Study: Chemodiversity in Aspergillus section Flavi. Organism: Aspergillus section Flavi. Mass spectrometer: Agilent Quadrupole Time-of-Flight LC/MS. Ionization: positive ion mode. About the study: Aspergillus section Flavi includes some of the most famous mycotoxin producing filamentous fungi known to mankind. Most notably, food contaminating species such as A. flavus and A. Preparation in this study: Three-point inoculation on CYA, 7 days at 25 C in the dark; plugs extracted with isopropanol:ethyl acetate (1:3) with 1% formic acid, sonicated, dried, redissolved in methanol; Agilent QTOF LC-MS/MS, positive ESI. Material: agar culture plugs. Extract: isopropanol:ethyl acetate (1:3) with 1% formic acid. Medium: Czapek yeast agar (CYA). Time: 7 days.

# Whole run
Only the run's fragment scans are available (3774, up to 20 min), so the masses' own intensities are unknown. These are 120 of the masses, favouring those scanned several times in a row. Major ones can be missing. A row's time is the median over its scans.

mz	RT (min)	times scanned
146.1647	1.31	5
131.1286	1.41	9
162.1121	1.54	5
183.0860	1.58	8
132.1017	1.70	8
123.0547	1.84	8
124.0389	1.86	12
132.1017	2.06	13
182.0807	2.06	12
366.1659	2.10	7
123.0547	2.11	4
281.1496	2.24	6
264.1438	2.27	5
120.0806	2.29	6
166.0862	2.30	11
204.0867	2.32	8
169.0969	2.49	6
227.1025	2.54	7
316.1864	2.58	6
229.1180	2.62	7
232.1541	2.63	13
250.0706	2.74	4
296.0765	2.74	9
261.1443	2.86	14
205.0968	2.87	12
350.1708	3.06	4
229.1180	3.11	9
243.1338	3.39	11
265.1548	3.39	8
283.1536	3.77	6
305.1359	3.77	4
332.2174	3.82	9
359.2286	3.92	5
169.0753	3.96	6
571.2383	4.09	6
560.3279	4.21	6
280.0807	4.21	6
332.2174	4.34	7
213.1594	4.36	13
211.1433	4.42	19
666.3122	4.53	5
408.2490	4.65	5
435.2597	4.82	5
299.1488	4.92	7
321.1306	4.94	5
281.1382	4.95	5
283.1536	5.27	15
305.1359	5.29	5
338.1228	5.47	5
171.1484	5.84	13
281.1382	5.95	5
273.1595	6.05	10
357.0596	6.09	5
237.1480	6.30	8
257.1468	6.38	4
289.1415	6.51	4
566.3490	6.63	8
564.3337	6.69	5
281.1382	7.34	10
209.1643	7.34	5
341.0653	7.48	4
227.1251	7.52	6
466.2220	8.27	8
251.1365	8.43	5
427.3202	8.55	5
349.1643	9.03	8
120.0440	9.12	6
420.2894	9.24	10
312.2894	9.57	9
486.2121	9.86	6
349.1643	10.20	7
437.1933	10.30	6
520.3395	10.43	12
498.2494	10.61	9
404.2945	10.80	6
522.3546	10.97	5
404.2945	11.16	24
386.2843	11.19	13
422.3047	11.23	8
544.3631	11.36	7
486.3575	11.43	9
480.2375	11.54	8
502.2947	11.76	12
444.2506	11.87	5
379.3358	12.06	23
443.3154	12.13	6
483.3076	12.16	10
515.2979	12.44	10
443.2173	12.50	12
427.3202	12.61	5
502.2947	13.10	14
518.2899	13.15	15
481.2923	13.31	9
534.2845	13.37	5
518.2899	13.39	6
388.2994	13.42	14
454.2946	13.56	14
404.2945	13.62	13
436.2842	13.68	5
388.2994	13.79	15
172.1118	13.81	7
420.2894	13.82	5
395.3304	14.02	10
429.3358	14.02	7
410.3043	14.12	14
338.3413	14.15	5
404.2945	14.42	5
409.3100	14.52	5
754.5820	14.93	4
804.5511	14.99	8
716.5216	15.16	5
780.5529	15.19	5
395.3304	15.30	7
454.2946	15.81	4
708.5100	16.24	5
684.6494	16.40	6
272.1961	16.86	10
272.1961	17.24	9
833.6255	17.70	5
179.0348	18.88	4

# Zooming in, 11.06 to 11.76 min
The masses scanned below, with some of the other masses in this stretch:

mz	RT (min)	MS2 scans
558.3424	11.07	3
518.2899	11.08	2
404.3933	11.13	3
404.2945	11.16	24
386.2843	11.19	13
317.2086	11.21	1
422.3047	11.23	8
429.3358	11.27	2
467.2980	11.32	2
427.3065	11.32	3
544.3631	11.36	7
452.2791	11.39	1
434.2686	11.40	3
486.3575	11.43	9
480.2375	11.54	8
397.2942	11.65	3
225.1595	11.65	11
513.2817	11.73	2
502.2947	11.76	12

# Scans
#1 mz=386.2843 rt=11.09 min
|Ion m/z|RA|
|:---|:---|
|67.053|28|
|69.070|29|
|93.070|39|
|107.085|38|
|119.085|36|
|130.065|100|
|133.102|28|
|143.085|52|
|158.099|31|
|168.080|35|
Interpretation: Composition C28H36N+; not identified further. Another ion of the same compound would help confirm this.
Peak assignments: 67.053: C5H7+; 69.070: C5H9+; 93.070: C7H9+; 107.085: C8H11+; 119.085: C9H11+; 130.065: C9H8N+; 143.085: C11H11+; 168.080: C12H10N+

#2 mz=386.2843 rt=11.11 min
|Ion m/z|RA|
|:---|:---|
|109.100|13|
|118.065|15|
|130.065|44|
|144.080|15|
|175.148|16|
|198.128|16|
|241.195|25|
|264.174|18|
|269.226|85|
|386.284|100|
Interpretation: Ion C28H36N+, likely [M+H]+ of C28H35N; structure open.
Peak assignments: 109.100: C8H13+; 118.065: C8H8N+; 130.065: C9H8N+; 144.080: C10H10N+; 175.148: C13H19+; 198.128: C14H16N+; 241.195: C18H25+; 264.174: C19H22N+; 269.226: C20H29+; 386.284: precursor

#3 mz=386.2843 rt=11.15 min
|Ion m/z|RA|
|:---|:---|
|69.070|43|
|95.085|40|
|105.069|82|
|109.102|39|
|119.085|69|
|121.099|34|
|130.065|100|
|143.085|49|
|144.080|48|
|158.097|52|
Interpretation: Composition C28H36N+; not identified further. Another ion of the same compound would help confirm this.
Peak assignments: 69.070: C5H9+; 95.085: C7H11+; 105.069: C8H9+; 109.102: C8H13+; 119.085: C9H11+; 130.065: C9H8N+; 143.085: C11H11+; 144.080: C10H10N+; 158.097: C11H12N+

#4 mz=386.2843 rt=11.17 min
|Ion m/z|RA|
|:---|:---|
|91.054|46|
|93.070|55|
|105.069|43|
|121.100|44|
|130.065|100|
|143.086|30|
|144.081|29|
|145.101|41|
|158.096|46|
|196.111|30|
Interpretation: Composition C28H36N+; not identified further. Another ion of the same compound would help confirm this.
Peak assignments: 91.054: C7H7+; 93.070: C7H9+; 105.069: C8H9+; 121.100: C9H13+; 130.065: C9H8N+; 143.086: C11H11+; 144.081: C10H10N+; 145.101: C11H13+; 158.096: C11H12N+; 196.111: C14H14N+

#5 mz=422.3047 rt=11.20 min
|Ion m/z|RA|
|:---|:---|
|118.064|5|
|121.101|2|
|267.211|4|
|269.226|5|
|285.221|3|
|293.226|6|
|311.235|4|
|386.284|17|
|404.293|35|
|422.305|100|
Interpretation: Ion C28H40NO2+, likely [M+H]+ of C28H39NO2; structure open.
Peak assignments: 118.064: C8H8N+; 121.101: C9H13+; 267.211: C20H27+; 269.226: C20H29+; 285.221: C20H29O+; 293.226: C22H29+; 311.235: C22H31O+; 386.284: C28H36N+; 404.293: C28H38NO+; 422.305: precursor

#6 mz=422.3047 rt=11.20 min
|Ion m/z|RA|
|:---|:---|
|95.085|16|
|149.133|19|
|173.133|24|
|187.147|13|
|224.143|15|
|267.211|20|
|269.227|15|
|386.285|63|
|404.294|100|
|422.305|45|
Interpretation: Composition C28H40NO2+; not identified further.
Peak assignments: 95.085: C7H11+; 149.133: C11H17+; 173.133: C13H17+; 187.147: C14H19+; 224.143: C16H18N+; 267.211: C20H27+; 269.227: C20H29+; 386.285: C28H36N+; 404.294: C28H38NO+; 422.305: precursor

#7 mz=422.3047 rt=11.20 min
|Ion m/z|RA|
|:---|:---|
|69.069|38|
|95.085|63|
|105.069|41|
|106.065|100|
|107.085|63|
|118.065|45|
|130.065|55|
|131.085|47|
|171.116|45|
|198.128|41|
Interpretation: Composition C28H40NO2+; not identified further. Another ion of the same compound would help confirm this.
Peak assignments: 69.069: C5H9+; 95.085: C7H11+; 105.069: C8H9+; 106.065: C7H8N+; 107.085: C8H11+; 118.065: C8H8N+; 130.065: C9H8N+; 131.085: C10H11+; 171.116: C13H15+; 198.128: C14H16N+

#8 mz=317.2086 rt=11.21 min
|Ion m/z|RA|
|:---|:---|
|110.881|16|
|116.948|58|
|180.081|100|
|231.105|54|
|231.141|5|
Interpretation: Composition C18H30NaO3+; not identified further. Another ion of the same compound would help confirm this. Some main peaks are unassigned, so the spectrum may be mixed.

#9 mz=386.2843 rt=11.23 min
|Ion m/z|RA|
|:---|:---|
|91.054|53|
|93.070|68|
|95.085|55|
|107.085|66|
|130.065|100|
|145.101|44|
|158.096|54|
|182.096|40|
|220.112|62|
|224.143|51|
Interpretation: Comes out with scan 5, and together they fit one molecule, C28H39NO2, as [M+H]+ there and [M+H-2H2O]+ here. That would make the ion C28H36N+.
Peak assignments: 91.054: C7H7+; 93.070: C7H9+; 95.085: C7H11+; 107.085: C8H11+; 130.065: C9H8N+; 145.101: C11H13+; 158.096: C11H12N+; 182.096: C13H12N+; 220.112: C16H14N+; 224.143: C16H18N+

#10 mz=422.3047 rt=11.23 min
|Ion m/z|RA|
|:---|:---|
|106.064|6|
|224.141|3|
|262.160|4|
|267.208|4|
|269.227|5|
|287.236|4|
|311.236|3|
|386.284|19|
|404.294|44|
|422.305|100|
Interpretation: Ion C28H40NO2+, likely [M+H]+ of C28H39NO2; structure open.
Peak assignments: 106.064: C7H8N+; 262.160: C19H20N+; 269.227: C20H29+; 287.236: C20H31O+; 311.236: C22H31O+; 386.284: C28H36N+; 404.294: C28H38NO+; 422.305: precursor

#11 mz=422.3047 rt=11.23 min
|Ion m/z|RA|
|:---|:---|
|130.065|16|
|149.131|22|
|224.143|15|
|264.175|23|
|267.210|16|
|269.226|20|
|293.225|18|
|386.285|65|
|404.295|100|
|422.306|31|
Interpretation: Composition C28H40NO2+; not identified further.
Peak assignments: 130.065: C9H8N+; 149.131: C11H17+; 224.143: C16H18N+; 264.175: C19H22N+; 267.210: C20H27+; 269.226: C20H29+; 293.225: C22H29+; 386.285: C28H36N+; 404.295: C28H38NO+; 422.306: precursor

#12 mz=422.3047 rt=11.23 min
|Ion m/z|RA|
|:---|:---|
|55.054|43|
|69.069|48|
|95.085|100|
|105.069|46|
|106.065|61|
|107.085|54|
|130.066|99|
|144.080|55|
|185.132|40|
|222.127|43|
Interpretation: Composition C28H40NO2+; not identified further. Another ion of the same compound would help confirm this.
Peak assignments: 55.054: C4H7+; 95.085: C7H11+; 105.069: C8H9+; 106.065: C7H8N+; 107.085: C8H11+; 130.066: C9H8N+; 144.080: C10H10N+; 185.132: C14H17+; 222.127: C16H16N+

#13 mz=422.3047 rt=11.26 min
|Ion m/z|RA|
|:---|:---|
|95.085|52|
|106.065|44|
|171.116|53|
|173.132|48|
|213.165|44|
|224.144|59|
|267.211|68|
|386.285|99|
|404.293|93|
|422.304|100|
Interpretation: Tentative composition C28H40NO2+.
Peak assignments: 95.085: C7H11+; 106.065: C7H8N+; 171.116: C13H15+; 173.132: C13H17+; 224.144: C16H18N+; 267.211: C20H27+; 386.285: C28H36N+; 404.293: C28H38NO+; 422.304: precursor

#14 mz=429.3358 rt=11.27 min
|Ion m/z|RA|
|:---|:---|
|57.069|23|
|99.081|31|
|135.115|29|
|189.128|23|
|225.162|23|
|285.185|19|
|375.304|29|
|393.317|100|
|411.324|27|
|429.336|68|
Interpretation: Composition C28H45O3+; not identified further.
Peak assignments: 57.069: C4H9+; 99.081: C6H11O+; 189.128: C13H17O+; 225.162: C17H21+; 285.185: C19H25O2+; 375.304: C28H39+; 411.324: C28H43O2+; 429.336: precursor

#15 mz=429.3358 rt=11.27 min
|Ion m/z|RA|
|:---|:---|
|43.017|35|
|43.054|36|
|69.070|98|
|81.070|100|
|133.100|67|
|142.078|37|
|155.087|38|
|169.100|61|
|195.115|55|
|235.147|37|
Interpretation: Composition C28H45O3+; not identified further.
Peak assignments: 43.054: C3H7+; 69.070: C5H9+; 81.070: C6H9+; 133.100: C10H13+; 142.078: C11H10+•; 169.100: C13H13+; 235.147: C18H19+

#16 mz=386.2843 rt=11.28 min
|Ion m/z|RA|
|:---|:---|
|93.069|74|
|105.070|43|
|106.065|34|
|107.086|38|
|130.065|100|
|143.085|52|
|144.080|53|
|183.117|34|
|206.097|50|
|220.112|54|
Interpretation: Appears at about the same time as scan 5, and the two masses fit one molecule, C28H39NO2, as [M+H]+ there and [M+H-2H2O]+ here. The ion is then C28H36N+.
Peak assignments: 93.069: C7H9+; 105.070: C8H9+; 106.065: C7H8N+; 107.086: C8H11+; 130.065: C9H8N+; 143.085: C11H11+; 144.080: C10H10N+; 183.117: C14H15+; 220.112: C16H14N+

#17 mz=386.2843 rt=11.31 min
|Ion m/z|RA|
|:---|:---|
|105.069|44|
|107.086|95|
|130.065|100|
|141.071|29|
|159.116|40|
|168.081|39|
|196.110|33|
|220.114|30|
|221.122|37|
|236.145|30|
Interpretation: Comes out with scan 5, and the two masses fit one molecule, C28H39NO2, as [M+H]+ there and [M+H-2H2O]+ here. That would make the ion C28H36N+.
Peak assignments: 105.069: C8H9+; 107.086: C8H11+; 130.065: C9H8N+; 159.116: C12H15+

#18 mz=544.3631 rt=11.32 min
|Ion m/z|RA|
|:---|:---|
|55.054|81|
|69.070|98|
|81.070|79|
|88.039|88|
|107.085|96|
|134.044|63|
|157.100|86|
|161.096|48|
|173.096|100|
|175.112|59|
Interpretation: Composition C32H50NO6+; not identified further.
Peak assignments: 55.054: C4H7+; 69.070: C5H9+; 81.070: C6H9+; 88.039: C3H6NO2+; 107.085: C8H11+; 134.044: C4H8NO4+; 157.100: C12H13+; 161.096: C11H13O+; 173.096: C12H13O+; 175.112: C12H15O+

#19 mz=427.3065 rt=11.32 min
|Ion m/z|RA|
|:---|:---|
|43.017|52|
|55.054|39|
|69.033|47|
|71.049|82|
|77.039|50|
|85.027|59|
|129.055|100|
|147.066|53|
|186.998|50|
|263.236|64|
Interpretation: Tentative composition C24H43O6+. This scan alone may not settle the call.
Peak assignments: 55.054: C4H7+; 69.033: C4H5O+; 71.049: C4H7O+; 77.039: C6H5+; 129.055: C6H9O3+; 263.236: C18H31O+

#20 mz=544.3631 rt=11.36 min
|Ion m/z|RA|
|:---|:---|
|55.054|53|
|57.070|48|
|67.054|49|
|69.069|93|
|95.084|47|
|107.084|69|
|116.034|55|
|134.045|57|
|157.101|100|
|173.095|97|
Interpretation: Composition C32H50NO6+; not identified further.
Peak assignments: 55.054: C4H7+; 57.070: C4H9+; 67.054: C5H7+; 69.069: C5H9+; 95.084: C7H11+; 107.084: C8H11+; 116.034: C4H6NO3+; 134.045: C4H8NO4+; 157.101: C12H13+; 173.095: C12H13O+

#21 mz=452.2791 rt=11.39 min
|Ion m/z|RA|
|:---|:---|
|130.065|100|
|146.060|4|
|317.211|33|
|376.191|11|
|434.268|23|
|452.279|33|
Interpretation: Ion C28H38NO4+, likely [M+H]+ of C28H37NO4; structure open.
Peak assignments: 130.065: C9H8N+; 146.060: C9H8NO+; 317.211: C20H29O3+; 434.268: C28H36NO3+; 452.279: precursor

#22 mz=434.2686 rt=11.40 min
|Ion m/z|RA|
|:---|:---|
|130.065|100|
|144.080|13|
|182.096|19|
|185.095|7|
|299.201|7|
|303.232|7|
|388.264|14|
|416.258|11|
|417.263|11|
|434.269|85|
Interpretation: Elutes with scan 21, and the two masses fit one molecule, C28H37NO4, as [M+H]+ there and [M+H-H2O]+ here. That would make the ion C28H36NO3+.
Peak assignments: 130.065: C9H8N+; 144.080: C10H10N+; 182.096: C13H12N+; 185.095: C13H13O+; 299.201: C20H27O2+; 303.232: C20H31O2+; 388.264: C27H34NO+; 416.258: C28H34NO2+; 417.263: C28H35NO2+•; 434.269: precursor

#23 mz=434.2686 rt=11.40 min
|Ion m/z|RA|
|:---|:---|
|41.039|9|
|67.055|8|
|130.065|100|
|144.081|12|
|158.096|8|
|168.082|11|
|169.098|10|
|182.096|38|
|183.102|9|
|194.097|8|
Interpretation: Appears at about the same time as scan 21, and together they fit one molecule, C28H37NO4, as [M+H]+ there and [M+H-H2O]+ here. That would make the ion C28H36NO3+.
Candidates, with the chance of each: 0.10 CC(C)(O)C1CC(O)C2(C=O)C(CCC3(C)C2CCC2Cc4c([nH]c5ccccc45)C23C)O1 as [M+H-H2O]+; 0.09 Rhizovarin F, C=C(C)C1CC2CCC3(C)C4(C)c5[nH]c6ccccc6c5CC4CCC3(O)C23OC3C1O as [M+H]+; 0.03 CC(C)OC12CCC3(C)C(CCC4Cc5c([nH]c6ccccc56)C43C)C1=CC(=O)C(C)O2 as [M+H]+; 0.78 none of these
Peak assignments: 41.039: C3H5+; 67.055: C5H7+; 130.065: C9H8N+; 144.081: C10H10N+; 158.096: C11H12N+; 182.096: C13H12N+; 194.097: C14H12N+

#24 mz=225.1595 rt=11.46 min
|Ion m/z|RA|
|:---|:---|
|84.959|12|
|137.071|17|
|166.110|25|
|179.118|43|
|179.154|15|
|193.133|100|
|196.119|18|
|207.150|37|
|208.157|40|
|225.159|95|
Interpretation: Composition C12H21N2O2+; not identified further.
Peak assignments: 137.071: C7H9N2O+; 166.110: C9H14N2O+•; 179.118: C10H15N2O+; 179.154: C11H19N2+; 193.133: C11H17N2O+; 196.119: C10H16N2O2+•; 208.157: C12H20N2O+•; 225.159: precursor

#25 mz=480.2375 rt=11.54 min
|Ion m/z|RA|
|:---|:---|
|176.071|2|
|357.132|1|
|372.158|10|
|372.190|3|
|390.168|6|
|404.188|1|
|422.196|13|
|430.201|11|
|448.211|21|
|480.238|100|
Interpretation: Ion C28H34NO6+, likely [M+H]+ of C28H33NO6; structure open.
Peak assignments: 176.071: C10H10NO2+; 357.132: C20H21O6+; 372.190: C22H28O5+•; 390.168: C24H24NO4+; 422.196: C25H28NO5+; 430.201: C27H28NO4+; 448.211: C27H30NO5+; 480.238: precursor

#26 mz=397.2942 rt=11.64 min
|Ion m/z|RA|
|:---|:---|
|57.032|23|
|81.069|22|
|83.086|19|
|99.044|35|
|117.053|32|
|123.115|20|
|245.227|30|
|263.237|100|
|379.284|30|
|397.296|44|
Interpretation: Tentative composition C23H41O5+.
Peak assignments: 57.032: C3H5O+; 81.069: C6H9+; 83.086: C6H11+; 99.044: C5H7O2+; 117.053: C5H9O3+; 245.227: C18H29+; 263.237: C18H31O+; 379.284: C23H39O4+; 397.296: precursor

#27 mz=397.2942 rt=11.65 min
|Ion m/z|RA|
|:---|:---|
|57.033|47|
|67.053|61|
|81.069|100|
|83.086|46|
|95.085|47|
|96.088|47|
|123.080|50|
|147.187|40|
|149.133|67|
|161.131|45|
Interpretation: Composition C23H41O5+; not identified further.
Peak assignments: 57.033: C3H5O+; 81.069: C6H9+; 83.086: C6H11+; 95.085: C7H11+; 123.080: C8H11O+

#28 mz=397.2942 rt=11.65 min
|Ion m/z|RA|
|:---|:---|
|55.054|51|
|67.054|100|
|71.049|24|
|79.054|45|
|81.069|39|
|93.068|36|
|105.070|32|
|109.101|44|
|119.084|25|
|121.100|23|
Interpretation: Composition C23H41O5+; not identified further.
Peak assignments: 55.054: C4H7+; 67.054: C5H7+; 71.049: C4H7O+; 79.054: C6H7+; 81.069: C6H9+; 105.070: C8H9+; 109.101: C8H13+; 121.100: C9H13+

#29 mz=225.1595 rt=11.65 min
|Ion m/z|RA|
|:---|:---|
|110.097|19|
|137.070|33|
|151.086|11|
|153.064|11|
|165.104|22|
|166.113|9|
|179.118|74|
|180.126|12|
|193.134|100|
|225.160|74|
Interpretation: Composition C12H21N2O2+; not identified further.
Peak assignments: 137.070: C7H9N2O+; 151.086: C8H11N2O+; 179.118: C10H15N2O+; 180.126: C10H16N2O+•; 193.134: C11H17N2O+; 225.160: precursor

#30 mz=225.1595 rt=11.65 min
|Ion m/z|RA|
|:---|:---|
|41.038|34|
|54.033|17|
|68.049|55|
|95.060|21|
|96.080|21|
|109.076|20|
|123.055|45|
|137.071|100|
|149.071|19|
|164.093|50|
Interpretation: Ion C12H21N2O2+, likely [M+H]+ of C12H20N2O2; structure open.
Candidates for C12H20N2O2 [M+H]+, with the chance of each: 0.50 Aspergillic acid, CCC(C)c1cnc(CC(C)C)c(=O)n1O; 0.09 3,6-di(butan-2-yl)-1-hydroxypyrazin-2-one, CCC(C)c1ncc(C(C)CC)n(O)c1=O; 0.41 none of these
Peak assignments: 41.038: C3H5+; 54.033: C3H4N+; 68.049: C4H6N+; 95.060: C5H7N2+; 96.080: C6H10N+; 109.076: C6H9N2+; 123.055: C6H7N2O+; 137.071: C7H9N2O+; 164.093: C9H12N2O+•

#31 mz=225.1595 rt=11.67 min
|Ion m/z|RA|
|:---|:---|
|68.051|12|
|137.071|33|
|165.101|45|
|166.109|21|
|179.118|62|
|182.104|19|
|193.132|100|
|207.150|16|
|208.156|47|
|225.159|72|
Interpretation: Composition C12H21N2O2+; not identified further. Likely class: Diazines.
Peak assignments: 137.071: C7H9N2O+; 165.101: C9H13N2O+; 166.109: C9H14N2O+•; 179.118: C10H15N2O+; 182.104: C9H14N2O2+•; 193.132: C11H17N2O+; 208.156: C12H20N2O+•; 225.159: precursor

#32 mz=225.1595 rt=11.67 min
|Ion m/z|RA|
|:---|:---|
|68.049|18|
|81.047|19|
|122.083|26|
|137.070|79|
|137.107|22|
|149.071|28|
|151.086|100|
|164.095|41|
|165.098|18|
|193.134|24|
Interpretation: Composition C12H21N2O2+; not identified further.
Candidates for C12H20N2O2 [M+H]+, with the chance of each: 0.25 Aspergillic acid, CCC(C)c1cnc(CC(C)C)c(=O)n1O; 0.14 Deoxyneo-beta-hydroxyaspergillic acid, CC(C)Cc1ncc(CC(C)(C)O)[nH]c1=O; 0.09 Neoaspergillic acid, CC(C)Cc1ncc(CC(C)C)[n+]([O-])c1O; 0.52 none of these
Peak assignments: 68.049: C4H6N+; 122.083: C7H10N2+•; 137.070: C7H9N2O+; 137.107: C8H13N2+; 151.086: C8H11N2O+; 164.095: C9H12N2O+•; 193.134: C11H17N2O+

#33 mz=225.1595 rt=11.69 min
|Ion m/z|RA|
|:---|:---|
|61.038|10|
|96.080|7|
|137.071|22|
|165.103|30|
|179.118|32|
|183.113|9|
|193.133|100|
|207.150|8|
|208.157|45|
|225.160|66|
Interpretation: Composition C12H21N2O2+; not identified further. Likely class: Diazines.
Peak assignments: 96.080: C6H10N+; 137.071: C7H9N2O+; 165.103: C9H13N2O+; 179.118: C10H15N2O+; 183.113: C9H15N2O2+; 193.133: C11H17N2O+; 207.150: C12H19N2O+; 208.157: C12H20N2O+•; 225.160: precursor

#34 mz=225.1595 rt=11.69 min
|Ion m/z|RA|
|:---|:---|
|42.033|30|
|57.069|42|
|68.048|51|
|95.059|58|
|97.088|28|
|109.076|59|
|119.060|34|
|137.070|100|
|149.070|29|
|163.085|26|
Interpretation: Ion C12H21N2O2+, likely [M+H]+ of C12H20N2O2; structure open.
Candidates for C12H20N2O2 [M+H]+, with the chance of each: 0.50 Aspergillic acid, CCC(C)c1cnc(CC(C)C)c(=O)n1O; 0.09 3,6-di(butan-2-yl)-1-hydroxypyrazin-2-one, CCC(C)c1ncc(C(C)CC)n(O)c1=O; 0.41 none of these
Peak assignments: 57.069: C4H9+; 68.048: C4H6N+; 95.059: C5H7N2+; 109.076: C6H9N2+; 119.060: C7H7N2+; 137.070: C7H9N2O+

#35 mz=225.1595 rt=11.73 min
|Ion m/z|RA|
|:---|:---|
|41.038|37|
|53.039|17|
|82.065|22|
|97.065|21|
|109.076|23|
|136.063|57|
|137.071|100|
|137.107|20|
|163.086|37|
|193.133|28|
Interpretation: Ion C12H21N2O2+, likely [M+H]+ of C12H20N2O2; structure open.
Candidates for C12H20N2O2 [M+H]+, with the chance of each: 0.50 Aspergillic acid, CCC(C)c1cnc(CC(C)C)c(=O)n1O; 0.09 3,6-di(butan-2-yl)-1-hydroxypyrazin-2-one, CCC(C)c1ncc(C(C)CC)n(O)c1=O; 0.41 none of these
Peak assignments: 41.038: C3H5+; 53.039: C4H5+; 82.065: C5H8N+; 97.065: C6H9O+; 109.076: C6H9N2+; 136.063: C7H8N2O+•; 137.071: C7H9N2O+; 137.107: C8H13N2+; 163.086: C9H11N2O+; 193.133: C11H17N2O+

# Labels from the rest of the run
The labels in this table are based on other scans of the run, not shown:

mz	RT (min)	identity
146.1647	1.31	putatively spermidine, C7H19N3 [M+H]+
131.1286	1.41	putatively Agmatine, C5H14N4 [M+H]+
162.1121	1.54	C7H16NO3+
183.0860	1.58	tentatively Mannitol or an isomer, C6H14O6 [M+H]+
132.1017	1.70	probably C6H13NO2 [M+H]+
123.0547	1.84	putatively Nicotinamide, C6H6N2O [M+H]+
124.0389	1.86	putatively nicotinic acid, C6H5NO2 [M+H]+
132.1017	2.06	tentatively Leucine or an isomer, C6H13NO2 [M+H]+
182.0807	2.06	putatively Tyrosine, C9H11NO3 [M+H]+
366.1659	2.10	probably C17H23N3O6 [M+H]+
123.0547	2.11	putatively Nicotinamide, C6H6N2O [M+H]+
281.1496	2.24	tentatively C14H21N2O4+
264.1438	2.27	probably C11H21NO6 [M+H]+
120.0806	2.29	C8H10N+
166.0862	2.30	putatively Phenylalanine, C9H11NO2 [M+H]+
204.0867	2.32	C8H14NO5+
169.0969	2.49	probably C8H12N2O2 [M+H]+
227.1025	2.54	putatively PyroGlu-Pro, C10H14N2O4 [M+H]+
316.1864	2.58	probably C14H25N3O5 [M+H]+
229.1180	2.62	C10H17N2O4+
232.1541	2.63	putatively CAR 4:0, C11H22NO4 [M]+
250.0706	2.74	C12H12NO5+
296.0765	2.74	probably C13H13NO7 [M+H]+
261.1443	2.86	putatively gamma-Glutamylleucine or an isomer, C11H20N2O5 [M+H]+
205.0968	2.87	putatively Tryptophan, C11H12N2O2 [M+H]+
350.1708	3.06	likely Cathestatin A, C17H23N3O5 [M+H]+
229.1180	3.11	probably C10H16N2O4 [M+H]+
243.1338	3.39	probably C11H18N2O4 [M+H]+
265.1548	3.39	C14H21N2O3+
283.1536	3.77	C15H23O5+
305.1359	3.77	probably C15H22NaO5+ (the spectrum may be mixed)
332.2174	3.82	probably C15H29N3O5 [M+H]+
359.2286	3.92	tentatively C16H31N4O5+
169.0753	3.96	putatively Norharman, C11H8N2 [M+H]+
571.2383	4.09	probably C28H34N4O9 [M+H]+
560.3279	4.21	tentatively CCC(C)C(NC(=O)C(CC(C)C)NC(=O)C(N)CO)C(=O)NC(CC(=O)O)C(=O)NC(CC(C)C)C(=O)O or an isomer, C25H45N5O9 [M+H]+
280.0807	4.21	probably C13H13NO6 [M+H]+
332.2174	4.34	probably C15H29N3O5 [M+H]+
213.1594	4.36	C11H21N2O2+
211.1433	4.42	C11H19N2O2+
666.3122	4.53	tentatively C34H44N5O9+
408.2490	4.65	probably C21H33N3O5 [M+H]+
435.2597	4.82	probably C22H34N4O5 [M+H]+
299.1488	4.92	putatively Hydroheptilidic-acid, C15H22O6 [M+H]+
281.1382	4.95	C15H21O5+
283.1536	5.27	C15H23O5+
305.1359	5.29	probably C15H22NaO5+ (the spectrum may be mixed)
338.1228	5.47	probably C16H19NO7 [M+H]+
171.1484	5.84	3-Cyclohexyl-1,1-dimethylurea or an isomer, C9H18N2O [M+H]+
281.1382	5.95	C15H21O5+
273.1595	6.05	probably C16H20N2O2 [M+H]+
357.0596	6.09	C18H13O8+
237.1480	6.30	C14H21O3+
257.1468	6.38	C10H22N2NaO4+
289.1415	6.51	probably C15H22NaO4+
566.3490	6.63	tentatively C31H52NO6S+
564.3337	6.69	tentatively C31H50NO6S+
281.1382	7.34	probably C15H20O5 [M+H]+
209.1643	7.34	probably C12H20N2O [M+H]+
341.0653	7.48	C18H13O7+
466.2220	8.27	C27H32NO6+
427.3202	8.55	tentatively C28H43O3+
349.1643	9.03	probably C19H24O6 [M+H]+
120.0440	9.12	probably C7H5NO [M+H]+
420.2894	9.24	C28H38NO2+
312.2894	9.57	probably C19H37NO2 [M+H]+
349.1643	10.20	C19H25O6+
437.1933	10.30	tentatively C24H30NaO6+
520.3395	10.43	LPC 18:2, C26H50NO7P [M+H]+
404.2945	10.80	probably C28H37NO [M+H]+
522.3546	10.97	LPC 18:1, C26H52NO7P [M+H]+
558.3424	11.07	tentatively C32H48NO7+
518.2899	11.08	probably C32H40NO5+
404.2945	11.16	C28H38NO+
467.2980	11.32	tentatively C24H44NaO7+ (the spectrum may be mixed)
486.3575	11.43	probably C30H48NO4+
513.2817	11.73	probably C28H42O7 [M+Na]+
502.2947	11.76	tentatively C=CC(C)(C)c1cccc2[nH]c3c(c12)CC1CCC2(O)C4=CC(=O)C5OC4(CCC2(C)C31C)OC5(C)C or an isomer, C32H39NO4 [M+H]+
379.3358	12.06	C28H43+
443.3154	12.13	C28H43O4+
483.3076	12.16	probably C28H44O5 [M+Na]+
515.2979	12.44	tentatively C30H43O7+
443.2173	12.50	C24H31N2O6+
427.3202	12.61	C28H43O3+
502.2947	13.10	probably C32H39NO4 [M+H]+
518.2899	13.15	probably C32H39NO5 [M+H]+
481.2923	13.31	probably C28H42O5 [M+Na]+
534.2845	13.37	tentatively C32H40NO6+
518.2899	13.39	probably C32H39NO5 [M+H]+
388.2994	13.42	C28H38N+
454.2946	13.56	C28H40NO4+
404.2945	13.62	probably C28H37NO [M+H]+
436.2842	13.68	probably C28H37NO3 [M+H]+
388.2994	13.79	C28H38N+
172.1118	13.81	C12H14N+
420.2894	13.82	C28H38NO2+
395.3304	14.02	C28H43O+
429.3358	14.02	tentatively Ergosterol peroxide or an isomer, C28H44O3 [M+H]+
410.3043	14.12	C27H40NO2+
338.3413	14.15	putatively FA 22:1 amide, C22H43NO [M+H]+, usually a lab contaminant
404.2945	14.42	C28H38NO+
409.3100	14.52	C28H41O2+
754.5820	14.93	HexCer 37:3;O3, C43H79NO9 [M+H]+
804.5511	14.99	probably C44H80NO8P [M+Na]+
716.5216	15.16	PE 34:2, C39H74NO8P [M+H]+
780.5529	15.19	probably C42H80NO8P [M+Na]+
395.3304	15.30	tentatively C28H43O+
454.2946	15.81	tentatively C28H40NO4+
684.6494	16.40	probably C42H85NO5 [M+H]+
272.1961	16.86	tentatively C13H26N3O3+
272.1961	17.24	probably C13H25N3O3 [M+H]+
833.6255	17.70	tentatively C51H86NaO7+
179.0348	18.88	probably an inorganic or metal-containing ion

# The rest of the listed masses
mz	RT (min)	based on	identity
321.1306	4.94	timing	probably [M+Na]+ of the molecule that gives 299.1488 (putatively Hydroheptilidic-acid)
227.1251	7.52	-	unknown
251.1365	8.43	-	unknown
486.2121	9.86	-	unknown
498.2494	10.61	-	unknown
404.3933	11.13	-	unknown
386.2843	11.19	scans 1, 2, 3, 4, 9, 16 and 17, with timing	probably [M+H-2H2O]+ of the molecule that gives 422.3047 (C28H39NO2)
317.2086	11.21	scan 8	probably C18H30NaO3+ (the spectrum may be mixed)
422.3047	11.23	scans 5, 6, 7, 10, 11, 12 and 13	probably C28H39NO2 [M+H]+
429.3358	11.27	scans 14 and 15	C28H45O3+
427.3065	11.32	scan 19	tentatively C24H43O6+
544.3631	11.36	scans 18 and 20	C32H50NO6+
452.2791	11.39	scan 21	probably C28H37NO4 [M+H]+
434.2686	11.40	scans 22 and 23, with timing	probably [M+H-H2O]+ of the molecule that gives 452.2791 (C28H37NO4)
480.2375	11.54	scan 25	probably C28H33NO6 [M+H]+
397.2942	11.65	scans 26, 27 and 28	tentatively C23H41O5+
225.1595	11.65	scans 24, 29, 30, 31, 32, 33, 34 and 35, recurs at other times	probably C12H20N2O2 [M+H]+ (perhaps background, or a peak's tail)
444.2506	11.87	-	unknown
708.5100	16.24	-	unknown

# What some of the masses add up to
- At 4.92 min, 2 masses probably come from one molecule, putatively Hydroheptilidic-acid (C15H22O6): 299.1488 [M+H]+ and 321.1306 [M+Na]+.
- At 11.23 min, 2 masses probably come from one molecule, C28H39NO2: 422.3047 [M+H]+ and 386.2843 [M+H-2H2O]+.
- At 11.39 min, 2 masses probably come from one molecule, C28H37NO4: 452.2791 [M+H]+ and 434.2686 [M+H-H2O]+.